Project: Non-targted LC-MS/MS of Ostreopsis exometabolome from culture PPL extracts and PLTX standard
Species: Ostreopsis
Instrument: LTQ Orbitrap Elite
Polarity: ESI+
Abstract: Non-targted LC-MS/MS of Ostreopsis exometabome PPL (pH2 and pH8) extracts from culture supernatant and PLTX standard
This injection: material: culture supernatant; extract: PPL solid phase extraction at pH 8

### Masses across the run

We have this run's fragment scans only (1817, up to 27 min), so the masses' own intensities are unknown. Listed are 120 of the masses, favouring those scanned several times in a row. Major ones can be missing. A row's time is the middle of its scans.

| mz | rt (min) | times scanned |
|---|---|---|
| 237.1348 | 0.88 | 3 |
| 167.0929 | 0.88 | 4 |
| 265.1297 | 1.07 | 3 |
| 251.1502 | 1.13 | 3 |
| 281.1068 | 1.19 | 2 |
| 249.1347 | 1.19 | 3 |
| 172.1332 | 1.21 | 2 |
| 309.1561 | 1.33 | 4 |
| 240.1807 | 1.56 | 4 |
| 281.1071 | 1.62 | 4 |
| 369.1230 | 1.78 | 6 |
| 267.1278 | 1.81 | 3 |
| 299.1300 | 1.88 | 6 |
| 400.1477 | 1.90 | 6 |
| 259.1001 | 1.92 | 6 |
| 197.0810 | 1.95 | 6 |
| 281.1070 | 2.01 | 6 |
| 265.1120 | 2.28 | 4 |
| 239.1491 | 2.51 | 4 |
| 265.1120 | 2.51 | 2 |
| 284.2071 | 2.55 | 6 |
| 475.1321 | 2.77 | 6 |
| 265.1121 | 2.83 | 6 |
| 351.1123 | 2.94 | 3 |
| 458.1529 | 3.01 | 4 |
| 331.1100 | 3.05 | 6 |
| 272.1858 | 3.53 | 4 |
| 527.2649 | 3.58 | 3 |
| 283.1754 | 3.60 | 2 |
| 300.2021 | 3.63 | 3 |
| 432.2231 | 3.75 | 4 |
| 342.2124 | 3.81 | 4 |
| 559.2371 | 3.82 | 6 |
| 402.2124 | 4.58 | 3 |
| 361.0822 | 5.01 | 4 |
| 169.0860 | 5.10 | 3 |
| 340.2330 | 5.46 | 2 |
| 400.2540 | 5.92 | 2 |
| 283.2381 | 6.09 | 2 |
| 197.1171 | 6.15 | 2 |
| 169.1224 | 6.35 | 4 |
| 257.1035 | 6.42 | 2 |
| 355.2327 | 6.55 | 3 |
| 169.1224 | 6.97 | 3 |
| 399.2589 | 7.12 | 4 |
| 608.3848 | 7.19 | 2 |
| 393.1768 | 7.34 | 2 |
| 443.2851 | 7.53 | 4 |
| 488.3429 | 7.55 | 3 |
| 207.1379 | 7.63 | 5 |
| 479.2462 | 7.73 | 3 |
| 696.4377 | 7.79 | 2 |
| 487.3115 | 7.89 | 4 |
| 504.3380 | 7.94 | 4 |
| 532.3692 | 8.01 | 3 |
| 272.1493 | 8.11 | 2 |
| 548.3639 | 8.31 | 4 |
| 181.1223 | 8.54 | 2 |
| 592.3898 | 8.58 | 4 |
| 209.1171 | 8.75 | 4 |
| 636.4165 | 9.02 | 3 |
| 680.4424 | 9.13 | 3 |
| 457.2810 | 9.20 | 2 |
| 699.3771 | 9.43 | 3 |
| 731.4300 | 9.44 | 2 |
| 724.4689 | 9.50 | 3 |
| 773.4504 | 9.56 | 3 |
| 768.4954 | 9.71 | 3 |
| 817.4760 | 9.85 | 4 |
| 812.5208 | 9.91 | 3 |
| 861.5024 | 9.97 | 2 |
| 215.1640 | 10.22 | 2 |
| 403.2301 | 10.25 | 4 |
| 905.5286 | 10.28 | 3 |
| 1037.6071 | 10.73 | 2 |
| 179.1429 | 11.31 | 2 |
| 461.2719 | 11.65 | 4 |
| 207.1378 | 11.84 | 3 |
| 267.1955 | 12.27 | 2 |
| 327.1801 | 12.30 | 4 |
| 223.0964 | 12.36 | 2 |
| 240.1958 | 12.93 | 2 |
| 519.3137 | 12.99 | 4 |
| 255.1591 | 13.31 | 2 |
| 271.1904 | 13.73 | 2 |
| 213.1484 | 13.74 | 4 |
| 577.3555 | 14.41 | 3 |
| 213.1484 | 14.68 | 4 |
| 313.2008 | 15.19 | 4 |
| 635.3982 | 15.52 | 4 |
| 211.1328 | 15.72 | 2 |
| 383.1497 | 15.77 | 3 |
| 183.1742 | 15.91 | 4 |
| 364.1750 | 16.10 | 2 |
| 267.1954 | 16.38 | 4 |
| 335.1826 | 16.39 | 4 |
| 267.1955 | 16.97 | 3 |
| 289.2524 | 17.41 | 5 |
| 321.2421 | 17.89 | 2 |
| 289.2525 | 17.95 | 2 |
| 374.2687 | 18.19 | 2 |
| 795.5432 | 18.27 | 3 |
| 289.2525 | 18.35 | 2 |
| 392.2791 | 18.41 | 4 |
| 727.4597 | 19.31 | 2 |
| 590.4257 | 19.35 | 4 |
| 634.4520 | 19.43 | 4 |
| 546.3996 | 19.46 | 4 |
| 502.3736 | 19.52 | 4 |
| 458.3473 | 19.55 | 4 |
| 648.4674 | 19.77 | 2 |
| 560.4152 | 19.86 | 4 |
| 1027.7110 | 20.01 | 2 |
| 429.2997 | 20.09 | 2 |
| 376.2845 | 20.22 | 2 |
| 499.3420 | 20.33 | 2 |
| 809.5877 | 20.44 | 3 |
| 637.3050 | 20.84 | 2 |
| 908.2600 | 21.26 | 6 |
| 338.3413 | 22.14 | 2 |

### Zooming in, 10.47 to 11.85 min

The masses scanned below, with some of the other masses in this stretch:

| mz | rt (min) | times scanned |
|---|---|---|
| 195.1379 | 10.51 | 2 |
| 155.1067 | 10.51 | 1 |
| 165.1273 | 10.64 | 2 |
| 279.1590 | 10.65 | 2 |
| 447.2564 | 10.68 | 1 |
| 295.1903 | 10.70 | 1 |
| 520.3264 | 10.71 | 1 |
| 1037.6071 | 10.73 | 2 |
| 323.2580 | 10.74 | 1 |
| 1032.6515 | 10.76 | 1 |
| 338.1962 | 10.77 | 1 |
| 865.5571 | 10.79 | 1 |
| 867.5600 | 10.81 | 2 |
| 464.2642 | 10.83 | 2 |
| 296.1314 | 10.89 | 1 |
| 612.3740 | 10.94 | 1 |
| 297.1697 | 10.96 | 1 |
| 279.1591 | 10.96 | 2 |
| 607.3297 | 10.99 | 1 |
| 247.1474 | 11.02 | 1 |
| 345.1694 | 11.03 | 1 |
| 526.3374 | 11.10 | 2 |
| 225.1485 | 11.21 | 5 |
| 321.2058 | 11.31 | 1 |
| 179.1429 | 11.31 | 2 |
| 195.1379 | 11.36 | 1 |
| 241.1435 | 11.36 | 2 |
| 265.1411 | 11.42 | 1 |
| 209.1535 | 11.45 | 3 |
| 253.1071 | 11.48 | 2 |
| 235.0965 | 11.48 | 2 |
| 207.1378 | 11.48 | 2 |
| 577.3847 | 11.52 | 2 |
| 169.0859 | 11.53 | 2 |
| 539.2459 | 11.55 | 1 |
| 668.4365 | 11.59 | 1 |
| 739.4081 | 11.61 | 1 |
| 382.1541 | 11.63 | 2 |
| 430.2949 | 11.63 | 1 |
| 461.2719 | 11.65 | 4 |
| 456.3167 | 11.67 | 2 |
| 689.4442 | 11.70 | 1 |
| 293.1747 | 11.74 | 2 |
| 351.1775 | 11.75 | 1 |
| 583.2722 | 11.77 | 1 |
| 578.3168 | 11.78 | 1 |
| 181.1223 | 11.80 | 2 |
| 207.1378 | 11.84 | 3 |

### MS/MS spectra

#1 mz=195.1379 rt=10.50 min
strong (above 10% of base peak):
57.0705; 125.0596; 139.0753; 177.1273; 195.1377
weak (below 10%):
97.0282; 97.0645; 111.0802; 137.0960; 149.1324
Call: Ion formula C12H19O2+; adduct and structure open. Confidence 1.00.
Peaks:
- m/z 57.0705 C4H9+
- m/z 97.0282 C5H5O2+
- m/z 97.0645 C6H9O+
- m/z 111.0802 C7H11O+
- m/z 125.0596 C7H9O2+
- m/z 137.0960 C9H13O+
- m/z 139.0753 C8H11O2+
- m/z 149.1324 C11H17+
- m/z 177.1273 C12H17O+
- m/z 195.1377 C12H19O2+ (precursor)

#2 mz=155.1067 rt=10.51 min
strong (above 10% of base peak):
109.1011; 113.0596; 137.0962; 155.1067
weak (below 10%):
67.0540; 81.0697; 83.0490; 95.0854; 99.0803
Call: C9H15O2+; most likely C9H14O2 as [M+H]+. No structure assigned. Confidence 0.96.
Peaks:
- m/z 67.0540 C5H7+
- m/z 81.0697 C6H9+
- m/z 83.0490 C5H7O+
- m/z 95.0854 C7H11+
- m/z 109.1011 C8H13+
- m/z 113.0596 C6H9O2+
- m/z 137.0962 C9H13O+
- m/z 155.1067 C9H15O2+ (precursor)
Candidates for C9H14O2 [M+H]+, with the chance of each:
- 0.43 2-nonen-4-olide, CCCCCC1C=CC(=O)O1
- 0.05 2-butan-2-yl-2,3-dihydropyran-6-one, CCC(C)C1CC=CC(=O)O1
- 0.03 2-butyl-3-methyl-2H-furan-5-one, CCCCC1OC(=O)C=C1C
- 0.49 something else

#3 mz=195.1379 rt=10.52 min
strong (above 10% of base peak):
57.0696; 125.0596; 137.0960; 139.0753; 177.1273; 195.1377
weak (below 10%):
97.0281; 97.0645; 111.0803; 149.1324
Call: C12H19O2+; most likely C12H18O2 as [M+H]+. No structure assigned. Confidence 0.92.
Peaks:
- m/z 57.0696 C4H9+
- m/z 97.0281 C5H5O2+
- m/z 97.0645 C6H9O+
- m/z 111.0803 C7H11O+
- m/z 125.0596 C7H9O2+
- m/z 137.0960 C9H13O+
- m/z 139.0753 C8H11O2+
- m/z 149.1324 C11H17+
- m/z 177.1273 C12H17O+
- m/z 195.1377 C12H19O2+ (precursor)

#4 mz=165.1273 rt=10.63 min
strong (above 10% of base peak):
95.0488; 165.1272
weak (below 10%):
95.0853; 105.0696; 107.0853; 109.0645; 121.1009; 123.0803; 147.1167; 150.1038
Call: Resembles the [M+H]+ spectrum of Cashmeran (CC1C(C)(C)C2=C(C(=O)CCC2)C1(C)C, m/z 207.1743); the precursor differs by -C3H6. That gives C11H16O ([M+H]+). The scaffold is a hypothesis.
Peaks:
- m/z 95.0488 C6H7O+
- m/z 95.0853 C7H11+
- m/z 105.0696 C8H9+
- m/z 107.0853 C8H11+
- m/z 109.0645 C7H9O+
- m/z 121.1009 C9H13+
- m/z 123.0803 C8H11O+
- m/z 147.1167 C11H15+
- m/z 165.1272 C11H17O+ (precursor)

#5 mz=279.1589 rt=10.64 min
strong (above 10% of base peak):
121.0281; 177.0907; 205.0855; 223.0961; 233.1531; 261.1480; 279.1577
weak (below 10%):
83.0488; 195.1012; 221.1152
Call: C16H23O4+; most likely C16H22O4 as [M+H]+. No structure assigned. Confidence 0.93.
Peaks:
- m/z 121.0281 C7H5O2+
- m/z 177.0907 C11H13O2+
- m/z 195.1012 C11H15O3+
- m/z 205.0855 C12H13O3+
- m/z 223.0961 C12H15O4+
- m/z 233.1531 C15H21O2+
- m/z 261.1480 C16H21O3+
- m/z 279.1577 C16H23O4+ (precursor)

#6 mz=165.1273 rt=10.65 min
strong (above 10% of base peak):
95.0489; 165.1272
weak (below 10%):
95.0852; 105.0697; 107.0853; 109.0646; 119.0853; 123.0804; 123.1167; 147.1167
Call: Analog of Cashmeran (CC1C(C)(C)C2=C(C(=O)CCC2)C1(C)C); mass difference -42.0470, -C3H6. That gives C11H16O ([M+H]+). The link is tentative.
Peaks:
- m/z 95.0489 C6H7O+
- m/z 95.0852 C7H11+
- m/z 105.0697 C8H9+
- m/z 107.0853 C8H11+
- m/z 109.0646 C7H9O+
- m/z 119.0853 C9H11+
- m/z 123.0804 C8H11O+
- m/z 147.1167 C11H15+
- m/z 165.1272 C11H17O+ (precursor)

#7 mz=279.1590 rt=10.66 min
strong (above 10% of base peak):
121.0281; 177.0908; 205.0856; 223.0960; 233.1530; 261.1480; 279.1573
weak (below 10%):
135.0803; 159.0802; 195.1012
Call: C16H23O4+; most likely C16H22O4 as [M+H]+. No structure assigned. Confidence 0.94.
Peaks:
- m/z 121.0281 C7H5O2+
- m/z 135.0803 C9H11O+
- m/z 159.0802 C11H11O+
- m/z 177.0908 C11H13O2+
- m/z 195.1012 C11H15O3+
- m/z 205.0856 C12H13O3+
- m/z 223.0960 C12H15O4+
- m/z 233.1530 C15H21O2+
- m/z 261.1480 C16H21O3+
- m/z 279.1573 C16H23O4+ (precursor)
Candidates for C16H22O4 [M+H]+, with the chance of each:
- 0.06 Pestaloficiol F, CC(C)=CCC12OC1C(O)CC1=C2OC(C)(C)CC1=O
- 0.04 Pestaloficiol A, CC1(C)CC(=O)C2=C(O1)C13CC1C(C)(C)OC3C(O)C2
- 0.03 Pestaloficiol H, CC(C)=CC=C1C2=C(CC(O)C1O)C(=O)CC(C)(C)O2
- 0.87 something else

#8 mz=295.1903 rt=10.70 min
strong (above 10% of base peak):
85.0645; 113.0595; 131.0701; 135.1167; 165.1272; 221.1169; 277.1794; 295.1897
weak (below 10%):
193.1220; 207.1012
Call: C17H27O4+; most likely C17H26O4 as [M+H]+. No structure assigned. Confidence 0.83.
Peaks:
- m/z 85.0645 C5H9O+
- m/z 113.0595 C6H9O2+
- m/z 131.0701 C6H11O3+
- m/z 135.1167 C10H15+
- m/z 165.1272 C11H17O+
- m/z 193.1220 C12H17O2+
- m/z 207.1012 C12H15O3+
- m/z 221.1169 C13H17O3+
- m/z 277.1794 C17H25O3+
- m/z 295.1897 C17H27O4+ (precursor)

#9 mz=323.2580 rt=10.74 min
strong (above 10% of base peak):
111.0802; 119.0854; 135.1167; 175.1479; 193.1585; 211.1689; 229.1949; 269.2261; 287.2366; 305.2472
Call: Ion formula C20H35O3+; adduct and structure open. Confidence 1.00.
Peaks:
- m/z 111.0802 C7H11O+
- m/z 119.0854 C9H11+
- m/z 135.1167 C10H15+
- m/z 175.1479 C13H19+
- m/z 193.1585 C13H21O+
- m/z 211.1689 C13H23O2+
- m/z 229.1949 C17H25+
- m/z 269.2261 C20H29+
- m/z 287.2366 C20H31O+
- m/z 305.2472 C20H33O2+

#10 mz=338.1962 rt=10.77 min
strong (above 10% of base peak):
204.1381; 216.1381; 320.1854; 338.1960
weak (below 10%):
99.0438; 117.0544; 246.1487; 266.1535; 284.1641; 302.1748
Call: Ion formula C18H28NO5+; adduct and structure open. Confidence 0.99.
Peaks:
- m/z 99.0438 C5H7O2+
- m/z 117.0544 C5H9O3+
- m/z 204.1381 C13H18NO+
- m/z 216.1381 C14H18NO+
- m/z 246.1487 C15H20NO2+
- m/z 266.1535 C18H20NO+
- m/z 284.1641 C18H22NO2+
- m/z 320.1854 C18H26NO4+
- m/z 338.1960 C18H28NO5+ (precursor)

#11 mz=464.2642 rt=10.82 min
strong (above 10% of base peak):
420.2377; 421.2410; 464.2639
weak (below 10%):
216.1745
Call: Ranked ion formulas (unconfirmed): C25H38NO7+ 0.60. Under C25H38NO7+: fragments: 420.2377 C23H34NO6+, 216.1745 C15H22N+. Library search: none.

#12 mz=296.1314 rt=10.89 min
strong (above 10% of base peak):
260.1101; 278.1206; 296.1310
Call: C15H22NO3S+; most likely C15H21NO3S as [M+H]+. No structure assigned. Confidence 0.73.
Peaks:
- m/z 260.1101 C15H18NOS+
- m/z 278.1206 C15H20NO2S+
- m/z 296.1310 C15H22NO3S+ (precursor)

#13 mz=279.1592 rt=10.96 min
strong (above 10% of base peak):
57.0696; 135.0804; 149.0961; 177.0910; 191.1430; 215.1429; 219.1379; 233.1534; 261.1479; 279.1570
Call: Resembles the [M+H]+ spectrum of Terrecyclic Acid (C=C1C(=O)CC2C3CCC(C(=O)O)C12CC3(C)C, m/z 249.1485); the precursor differs by +CH2O. Likely C16H22O4, observed as [M+H]+. The link is tentative.
Peaks:
- m/z 135.0804 C9H11O+
- m/z 149.0961 C10H13O+
- m/z 177.0910 C11H13O2+
- m/z 191.1430 C13H19O+
- m/z 215.1429 C15H19O+
- m/z 219.1379 C14H19O2+
- m/z 233.1534 C15H21O2+
- m/z 261.1479 C16H21O3+
- m/z 279.1570 C16H23O4+ (precursor)

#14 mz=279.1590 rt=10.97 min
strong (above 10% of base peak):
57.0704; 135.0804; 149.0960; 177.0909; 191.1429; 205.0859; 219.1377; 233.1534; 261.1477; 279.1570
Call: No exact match. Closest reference: Terrecyclic Acid, C=C1C(=O)CC2C3CCC(C(=O)O)C12CC3(C)C ([M+H]+ 249.1485), shifted by +30.0106 (+CH2O). So [M+H]+ of C16H22O4. The link is tentative.
Peaks:
- m/z 135.0804 C9H11O+
- m/z 149.0960 C10H13O+
- m/z 177.0909 C11H13O2+
- m/z 191.1429 C13H19O+
- m/z 205.0859 C12H13O3+
- m/z 219.1377 C14H19O2+
- m/z 233.1534 C15H21O2+
- m/z 261.1477 C16H21O3+
- m/z 279.1570 C16H23O4+ (precursor)

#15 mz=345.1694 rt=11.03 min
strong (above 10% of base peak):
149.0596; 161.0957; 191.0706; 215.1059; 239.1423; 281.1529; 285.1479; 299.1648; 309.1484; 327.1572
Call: Precursor loses 2 H2O to 309.1484, CH2O2 to 299.1648, C2H4O2 to 285.1479, CH2O2 + H2O to 281.1529. No confident formula. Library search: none.

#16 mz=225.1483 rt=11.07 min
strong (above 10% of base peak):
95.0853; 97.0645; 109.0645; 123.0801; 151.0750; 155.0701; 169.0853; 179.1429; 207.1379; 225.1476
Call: C13H21O3+; most likely C13H20O3 as [M+H]+. No structure assigned. Confidence 0.95.
Peaks:
- m/z 95.0853 C7H11+
- m/z 97.0645 C6H9O+
- m/z 109.0645 C7H9O+
- m/z 123.0801 C8H11O+
- m/z 151.0750 C9H11O2+
- m/z 155.0701 C8H11O3+
- m/z 169.0853 C9H13O3+
- m/z 179.1429 C12H19O+
- m/z 207.1379 C13H19O2+
- m/z 225.1476 C13H21O3+ (precursor)

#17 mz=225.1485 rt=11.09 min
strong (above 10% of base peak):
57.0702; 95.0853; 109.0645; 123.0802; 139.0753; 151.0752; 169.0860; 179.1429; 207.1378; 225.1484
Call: C13H21O3+; most likely C13H20O3 as [M+H]+. No structure assigned. Confidence 0.94.
Peaks:
- m/z 57.0702 C4H9+
- m/z 95.0853 C7H11+
- m/z 109.0645 C7H9O+
- m/z 123.0802 C8H11O+
- m/z 139.0753 C8H11O2+
- m/z 151.0752 C9H11O2+
- m/z 169.0860 C9H13O3+
- m/z 179.1429 C12H19O+
- m/z 207.1378 C13H19O2+
- m/z 225.1484 C13H21O3+ (precursor)

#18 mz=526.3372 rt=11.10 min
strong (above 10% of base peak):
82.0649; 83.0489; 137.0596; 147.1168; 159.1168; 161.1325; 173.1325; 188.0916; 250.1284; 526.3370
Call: Ion formula C28H48NO8+; adduct and structure open. Confidence 0.99.
Peaks:
- m/z 82.0649 C5H8N+
- m/z 83.0489 C5H7O+
- m/z 137.0596 C8H9O2+
- m/z 147.1168 C11H15+
- m/z 159.1168 C12H15+
- m/z 161.1325 C12H17+
- m/z 173.1325 C13H17+
- m/z 188.0916 C8H14NO4+
- m/z 250.1284 C10H20NO6+
- m/z 526.3370 C28H48NO8+ (precursor)

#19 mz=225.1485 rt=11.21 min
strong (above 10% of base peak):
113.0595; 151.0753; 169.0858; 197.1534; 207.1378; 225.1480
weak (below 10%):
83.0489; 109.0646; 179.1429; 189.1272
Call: C13H21O3+; most likely C13H20O3 as [M+H]+. No structure assigned. This scan alone may not settle the call. Confidence 0.87.
Peaks:
- m/z 83.0489 C5H7O+
- m/z 109.0646 C7H9O+
- m/z 113.0595 C6H9O2+
- m/z 151.0753 C9H11O2+
- m/z 169.0858 C9H13O3+
- m/z 179.1429 C12H19O+
- m/z 189.1272 C13H17O+
- m/z 197.1534 C12H21O2+
- m/z 207.1378 C13H19O2+
- m/z 225.1480 C13H21O3+ (precursor)

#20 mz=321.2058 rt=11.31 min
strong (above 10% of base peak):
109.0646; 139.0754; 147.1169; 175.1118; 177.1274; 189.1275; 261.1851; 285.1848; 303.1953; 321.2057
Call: Ion formula C19H29O4+; adduct and structure open. Confidence 0.99.
Peaks:
- m/z 109.0646 C7H9O+
- m/z 139.0754 C8H11O2+
- m/z 147.1169 C11H15+
- m/z 175.1118 C12H15O+
- m/z 177.1274 C12H17O+
- m/z 189.1275 C13H17O+
- m/z 261.1851 C17H25O2+
- m/z 285.1848 C19H25O2+
- m/z 303.1953 C19H27O3+
- m/z 321.2057 C19H29O4+ (precursor)

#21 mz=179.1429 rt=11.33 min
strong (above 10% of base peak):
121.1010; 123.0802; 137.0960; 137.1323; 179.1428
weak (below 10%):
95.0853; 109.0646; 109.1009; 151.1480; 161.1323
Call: Ion formula C12H19O+; adduct and structure open. Confidence 1.00.
Peaks:
- m/z 95.0853 C7H11+
- m/z 109.0646 C7H9O+
- m/z 109.1009 C8H13+
- m/z 121.1010 C9H13+
- m/z 123.0802 C8H11O+
- m/z 137.0960 C9H13O+
- m/z 137.1323 C10H17+
- m/z 151.1480 C11H19+
- m/z 161.1323 C12H17+
- m/z 179.1428 C12H19O+ (precursor)

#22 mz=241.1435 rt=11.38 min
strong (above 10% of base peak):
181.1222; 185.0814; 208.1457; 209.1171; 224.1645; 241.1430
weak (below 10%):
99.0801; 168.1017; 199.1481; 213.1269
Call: C13H21O4+; most likely C13H20O4 as [M+H]+. No structure assigned. Confidence 0.92.
Peaks:
- m/z 99.0801 C6H11O+
- m/z 181.1222 C11H17O2+
- m/z 185.0814 C9H13O4+
- m/z 209.1171 C12H17O3+
- m/z 241.1430 C13H21O4+ (precursor)

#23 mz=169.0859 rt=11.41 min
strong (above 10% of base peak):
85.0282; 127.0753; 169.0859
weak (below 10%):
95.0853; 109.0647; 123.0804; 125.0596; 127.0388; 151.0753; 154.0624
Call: C9H13O3+; most likely C9H12O3 as [M+H]+. No structure assigned. Confidence 0.95.
Peaks:
- m/z 85.0282 C4H5O2+
- m/z 95.0853 C7H11+
- m/z 109.0647 C7H9O+
- m/z 123.0804 C8H11O+
- m/z 125.0596 C7H9O2+
- m/z 127.0388 C6H7O3+
- m/z 127.0753 C7H11O2+
- m/z 151.0753 C9H11O2+
- m/z 154.0624 C8H10O3+•
- m/z 169.0859 C9H13O3+ (precursor)

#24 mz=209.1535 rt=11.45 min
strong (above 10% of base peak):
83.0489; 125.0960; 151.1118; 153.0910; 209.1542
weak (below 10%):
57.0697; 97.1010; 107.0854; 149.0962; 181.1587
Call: Ion formula C13H21O2+; adduct and structure open. Confidence 0.99.
Peaks:
- m/z 57.0697 C4H9+
- m/z 83.0489 C5H7O+
- m/z 97.1010 C7H13+
- m/z 107.0854 C8H11+
- m/z 125.0960 C8H13O+
- m/z 151.1118 C10H15O+
- m/z 153.0910 C9H13O2+
- m/z 181.1587 C12H21O+
- m/z 209.1542 C13H21O2+ (precursor)

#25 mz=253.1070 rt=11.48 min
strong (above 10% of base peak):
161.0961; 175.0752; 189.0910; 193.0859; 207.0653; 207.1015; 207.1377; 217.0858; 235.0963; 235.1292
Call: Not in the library, but it fragments like Hydroxyphenyllactic acid (O=C(O)C(O)Cc1ccc(O)cc1) offset by +70.0419 = +C4H6O. Ion C13H17O5+, neutral C13H16O5. The link is tentative.
Peaks:
- m/z 161.0961 C11H13O+
- m/z 175.0752 C11H11O2+
- m/z 189.0910 C12H13O2+
- m/z 193.0859 C11H13O3+
- m/z 207.1015 C12H15O3+
- m/z 217.0858 C13H13O3+
- m/z 235.0963 C13H15O4+

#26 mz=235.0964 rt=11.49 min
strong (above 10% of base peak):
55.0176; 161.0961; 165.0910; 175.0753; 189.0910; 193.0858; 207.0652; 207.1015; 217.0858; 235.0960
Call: Ion formula C13H15O4+; adduct and structure open. Confidence 1.00.
Peaks:
- m/z 55.0176 C3H3O+
- m/z 161.0961 C11H13O+
- m/z 165.0910 C10H13O2+
- m/z 175.0753 C11H11O2+
- m/z 189.0910 C12H13O2+
- m/z 193.0858 C11H13O3+
- m/z 207.0652 C11H11O4+
- m/z 207.1015 C12H15O3+
- m/z 217.0858 C13H13O3+
- m/z 235.0960 C13H15O4+ (precursor)

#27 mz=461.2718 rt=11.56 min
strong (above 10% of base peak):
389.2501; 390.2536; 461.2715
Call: C21H42NaO9+; most likely C21H42O9 as [M+Na]+. No structure assigned. Confidence 0.78.
Peaks:
- m/z 389.2501 C18H38NaO7+
- m/z 461.2715 C21H42NaO9+ (precursor)
Candidates for C21H42O9 [M+Na]+, with the chance of each:
- 0.24 CC(O)COC(C)COC(C)COC(C)COC(C)COC(C)COCCC(=O)O
- 0.11 CC(O)COC(C)COC(C)COC(C)COC(C)COC(C)COC(C)C(=O)O (in silico)
- 0.65 something else

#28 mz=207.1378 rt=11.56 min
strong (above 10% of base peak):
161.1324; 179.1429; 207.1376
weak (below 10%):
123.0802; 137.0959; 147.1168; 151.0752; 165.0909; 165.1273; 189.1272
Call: Ion formula C13H19O2+; adduct and structure open. Confidence 1.00.
Peaks:
- m/z 123.0802 C8H11O+
- m/z 137.0959 C9H13O+
- m/z 147.1168 C11H15+
- m/z 151.0752 C9H11O2+
- m/z 161.1324 C12H17+
- m/z 165.0909 C10H13O2+
- m/z 165.1273 C11H17O+
- m/z 179.1429 C12H19O+
- m/z 189.1272 C13H17O+
- m/z 207.1376 C13H19O2+ (precursor)

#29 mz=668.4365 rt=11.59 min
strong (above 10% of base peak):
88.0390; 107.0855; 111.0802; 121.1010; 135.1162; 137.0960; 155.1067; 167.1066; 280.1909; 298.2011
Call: Ion formula probably C36H62NO10+. Confidence 0.85.
Peaks:
- m/z 88.0390 C3H6NO2+
- m/z 107.0855 C8H11+
- m/z 111.0802 C7H11O+
- m/z 121.1010 C9H13+
- m/z 135.1162 C10H15+
- m/z 137.0960 C9H13O+
- m/z 155.1067 C9H15O2+
- m/z 167.1066 C10H15O2+
- m/z 280.1909 C16H26NO3+
- m/z 298.2011 C16H28NO4+

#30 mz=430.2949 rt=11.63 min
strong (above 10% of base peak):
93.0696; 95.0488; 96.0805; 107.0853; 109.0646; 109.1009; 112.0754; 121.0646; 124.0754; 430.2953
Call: Ion formula C26H40NO4+; adduct and structure open. Confidence 1.00.
Peaks:
- m/z 93.0696 C7H9+
- m/z 95.0488 C6H7O+
- m/z 96.0805 C6H10N+
- m/z 107.0853 C8H11+
- m/z 109.0646 C7H9O+
- m/z 109.1009 C8H13+
- m/z 112.0754 C6H10NO+
- m/z 121.0646 C8H9O+
- m/z 124.0754 C7H10NO+
- m/z 430.2953 C26H40NO4+ (precursor)

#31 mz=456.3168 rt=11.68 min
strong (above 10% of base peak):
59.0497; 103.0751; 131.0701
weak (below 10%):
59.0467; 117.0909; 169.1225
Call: Elutes with scan 27, and the two masses fit one molecule, C21H42O9, as [M+Na]+ there and [M+NH4]+ here. The ion is then C21H46NO9+.
Peaks:
- m/z 59.0497 C3H7O+
- m/z 103.0751 C5H11O2+
- m/z 117.0909 C6H13O2+
- m/z 131.0701 C6H11O3+
- m/z 169.1225 C10H17O2+
Candidates for C21H42O9 [M+NH4]+, with the chance of each:
- 0.15 CC(O)COC(C)COC(C)COC(C)COC(C)COC(C)COC(C)C(=O)O (in silico)
- 0.05 CC(O)COC(C)COC(C)COC(C)COC(C)COC(C)COCCC(=O)O
- 0.80 something else

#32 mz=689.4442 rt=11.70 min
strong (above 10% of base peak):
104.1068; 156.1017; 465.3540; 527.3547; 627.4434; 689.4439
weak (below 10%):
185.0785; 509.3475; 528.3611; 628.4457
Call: Small ions: 156.1017 C8H14NO2+, 104.1068 C5H14NO+. Often a marker: 104.1068 (choline); isomers are possible. No confident formula. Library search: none.

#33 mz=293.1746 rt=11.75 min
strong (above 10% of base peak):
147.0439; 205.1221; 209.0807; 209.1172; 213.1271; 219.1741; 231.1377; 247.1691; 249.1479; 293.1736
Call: C17H25O4+; most likely C17H24O4 as [M+H]+. No structure assigned. Confidence 0.92.
Peaks:
- m/z 147.0439 C9H7O2+
- m/z 205.1221 C13H17O2+
- m/z 209.0807 C11H13O4+
- m/z 209.1172 C12H17O3+
- m/z 213.1271 C15H17O+
- m/z 219.1741 C15H23O+
- m/z 231.1377 C15H19O2+
- m/z 247.1691 C16H23O2+
- m/z 249.1479 C15H21O3+
- m/z 293.1736 C17H25O4+ (precursor)

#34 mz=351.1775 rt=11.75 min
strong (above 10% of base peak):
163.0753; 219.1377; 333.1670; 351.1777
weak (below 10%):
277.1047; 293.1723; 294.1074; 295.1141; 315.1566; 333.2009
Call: Ion formula probably C17H28NaO6+. Confidence 0.84.
Peaks:
- m/z 163.0753 C10H11O2+
- m/z 219.1377 C14H19O2+
- m/z 277.1047 C13H18NaO5+
- m/z 293.1723 C15H26NaO4+
- m/z 294.1074 C13H19NaO6+•
- m/z 295.1141 C13H20NaO6+
- m/z 333.1670 C17H26NaO5+
- m/z 351.1777 C17H28NaO6+ (precursor)

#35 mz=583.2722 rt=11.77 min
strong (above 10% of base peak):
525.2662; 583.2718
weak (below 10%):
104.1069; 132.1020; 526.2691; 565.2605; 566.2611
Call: C27H44NaO12+; most likely C27H44O12 as [M+Na]+. No structure assigned. This ion alone may not settle the call. Confidence 0.89.
Peaks:
- m/z 525.2662 C25H42NaO10+
- m/z 565.2605 C27H42NaO11+
- m/z 583.2718 C27H44NaO12+ (precursor)

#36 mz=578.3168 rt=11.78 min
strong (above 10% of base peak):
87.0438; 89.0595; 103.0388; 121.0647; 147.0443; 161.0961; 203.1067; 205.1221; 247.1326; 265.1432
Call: Elutes with scan 35, and the two masses fit one molecule, C27H44O12, as [M+Na]+ there and [M+NH4]+ here. That would make the ion C27H48NO12+.
Peaks:
- m/z 87.0438 C4H7O2+
- m/z 89.0595 C4H9O2+
- m/z 103.0388 C4H7O3+
- m/z 121.0647 C8H9O+
- m/z 147.0443 C9H7O2+
- m/z 161.0961 C11H13O+
- m/z 203.1067 C13H15O2+
- m/z 205.1221 C13H17O2+
- m/z 247.1326 C15H19O3+
- m/z 265.1432 C15H21O4+

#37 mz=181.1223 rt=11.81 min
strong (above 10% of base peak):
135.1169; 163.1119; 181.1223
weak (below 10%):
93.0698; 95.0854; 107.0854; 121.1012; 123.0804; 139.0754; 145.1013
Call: C11H16O2, seen as [M+H]+. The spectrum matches Dihydroactinidiolide, CC1(C)CCCC2(C)OC(=O)C=C12 (MSI level 2). Class: Benzofurans.
Peaks:
- m/z 93.0698 C7H9+
- m/z 95.0854 C7H11+
- m/z 107.0854 C8H11+
- m/z 121.1012 C9H13+
- m/z 123.0804 C8H11O+
- m/z 135.1169 C10H15+
- m/z 139.0754 C8H11O2+
- m/z 145.1013 C11H13+
- m/z 163.1119 C11H15O+
- m/z 181.1223 C11H17O2+ (precursor)

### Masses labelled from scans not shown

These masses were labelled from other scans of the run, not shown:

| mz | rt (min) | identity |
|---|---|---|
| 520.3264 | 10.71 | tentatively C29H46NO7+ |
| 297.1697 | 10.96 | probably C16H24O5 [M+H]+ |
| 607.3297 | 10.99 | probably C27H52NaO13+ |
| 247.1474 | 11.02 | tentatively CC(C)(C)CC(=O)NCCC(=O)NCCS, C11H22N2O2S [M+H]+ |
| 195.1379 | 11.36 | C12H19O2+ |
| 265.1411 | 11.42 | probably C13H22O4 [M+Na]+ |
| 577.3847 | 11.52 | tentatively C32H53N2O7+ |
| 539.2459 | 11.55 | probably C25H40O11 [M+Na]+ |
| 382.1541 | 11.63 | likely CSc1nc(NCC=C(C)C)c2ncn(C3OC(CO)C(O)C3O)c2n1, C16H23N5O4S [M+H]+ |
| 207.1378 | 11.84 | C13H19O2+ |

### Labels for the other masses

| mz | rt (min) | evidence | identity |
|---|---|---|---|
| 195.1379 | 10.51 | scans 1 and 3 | probably C12H18O2 [M+H]+ |
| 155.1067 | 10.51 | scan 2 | probably C9H14O2 [M+H]+ |
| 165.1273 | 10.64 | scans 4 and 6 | probably C11H16O [M+H]+ |
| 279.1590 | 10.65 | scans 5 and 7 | probably C16H22O4 [M+H]+ |
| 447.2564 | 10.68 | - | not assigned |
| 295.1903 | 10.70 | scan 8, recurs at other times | probably C17H26O4 [M+H]+ (perhaps background, or a peak's tail) |
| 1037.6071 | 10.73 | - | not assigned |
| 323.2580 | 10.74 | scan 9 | C20H35O3+ |
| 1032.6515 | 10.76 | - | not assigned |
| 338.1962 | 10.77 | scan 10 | C18H28NO5+ |
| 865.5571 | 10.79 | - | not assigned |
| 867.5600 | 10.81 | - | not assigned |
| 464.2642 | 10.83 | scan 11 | not assigned |
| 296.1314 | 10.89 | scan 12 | probably C15H21NO3S [M+H]+ |
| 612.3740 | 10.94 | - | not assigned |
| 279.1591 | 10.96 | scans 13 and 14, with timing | probably [M+H-H2O]+ of the molecule that gives 297.1697 (C16H24O5) |
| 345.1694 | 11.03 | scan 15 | not assigned |
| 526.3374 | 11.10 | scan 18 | C28H48NO8+ |
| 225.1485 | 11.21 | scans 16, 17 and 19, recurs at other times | probably C13H20O3 [M+H]+ (perhaps background, or a peak's tail) |
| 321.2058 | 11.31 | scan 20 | C19H29O4+ |
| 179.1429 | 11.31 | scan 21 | C12H19O+ |
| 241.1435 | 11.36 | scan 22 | probably C13H20O4 [M+H]+ |
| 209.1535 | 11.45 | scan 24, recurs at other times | C13H21O2+ (perhaps background, or a peak's tail) |
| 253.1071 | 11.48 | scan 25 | C13H17O5+ |
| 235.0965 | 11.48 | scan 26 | C13H15O4+ |
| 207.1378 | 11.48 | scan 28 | C13H19O2+ |
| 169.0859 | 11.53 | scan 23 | probably C9H12O3 [M+H]+ |
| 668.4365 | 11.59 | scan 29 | tentatively C36H62NO10+ |
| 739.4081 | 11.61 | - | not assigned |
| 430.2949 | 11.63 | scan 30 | C26H40NO4+ |
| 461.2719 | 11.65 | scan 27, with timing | probably [M+Na]+ of the molecule that gives 456.3167 (C21H42O9) |
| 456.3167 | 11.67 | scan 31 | probably C21H42O9 [M+NH4]+ |
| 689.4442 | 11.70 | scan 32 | not assigned |
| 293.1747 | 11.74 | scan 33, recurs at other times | probably C17H24O4 [M+H]+ (perhaps background, or a peak's tail) |
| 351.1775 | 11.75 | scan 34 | tentatively C17H28NaO6+ |
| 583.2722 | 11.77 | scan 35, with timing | probably [M+Na]+ of the molecule that gives 578.3168 (C27H44O12) |
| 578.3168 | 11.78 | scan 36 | probably C27H44O12 [M+NH4]+ |
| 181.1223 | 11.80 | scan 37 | putatively Dihydroactinidiolide, C11H16O2 [M+H]+ |

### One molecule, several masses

- At 10.96 min, 2 masses probably come from one molecule, C16H24O5: 297.1697 [M+H]+ and 279.1591 [M+H-H2O]+.
- At 11.67 min, 2 masses probably come from one molecule, C21H42O9: 456.3167 [M+NH4]+ and 461.2719 [M+Na]+.
- At 11.78 min, 2 masses probably come from one molecule, C27H44O12: 578.3168 [M+NH4]+ and 583.2722 [M+Na]+.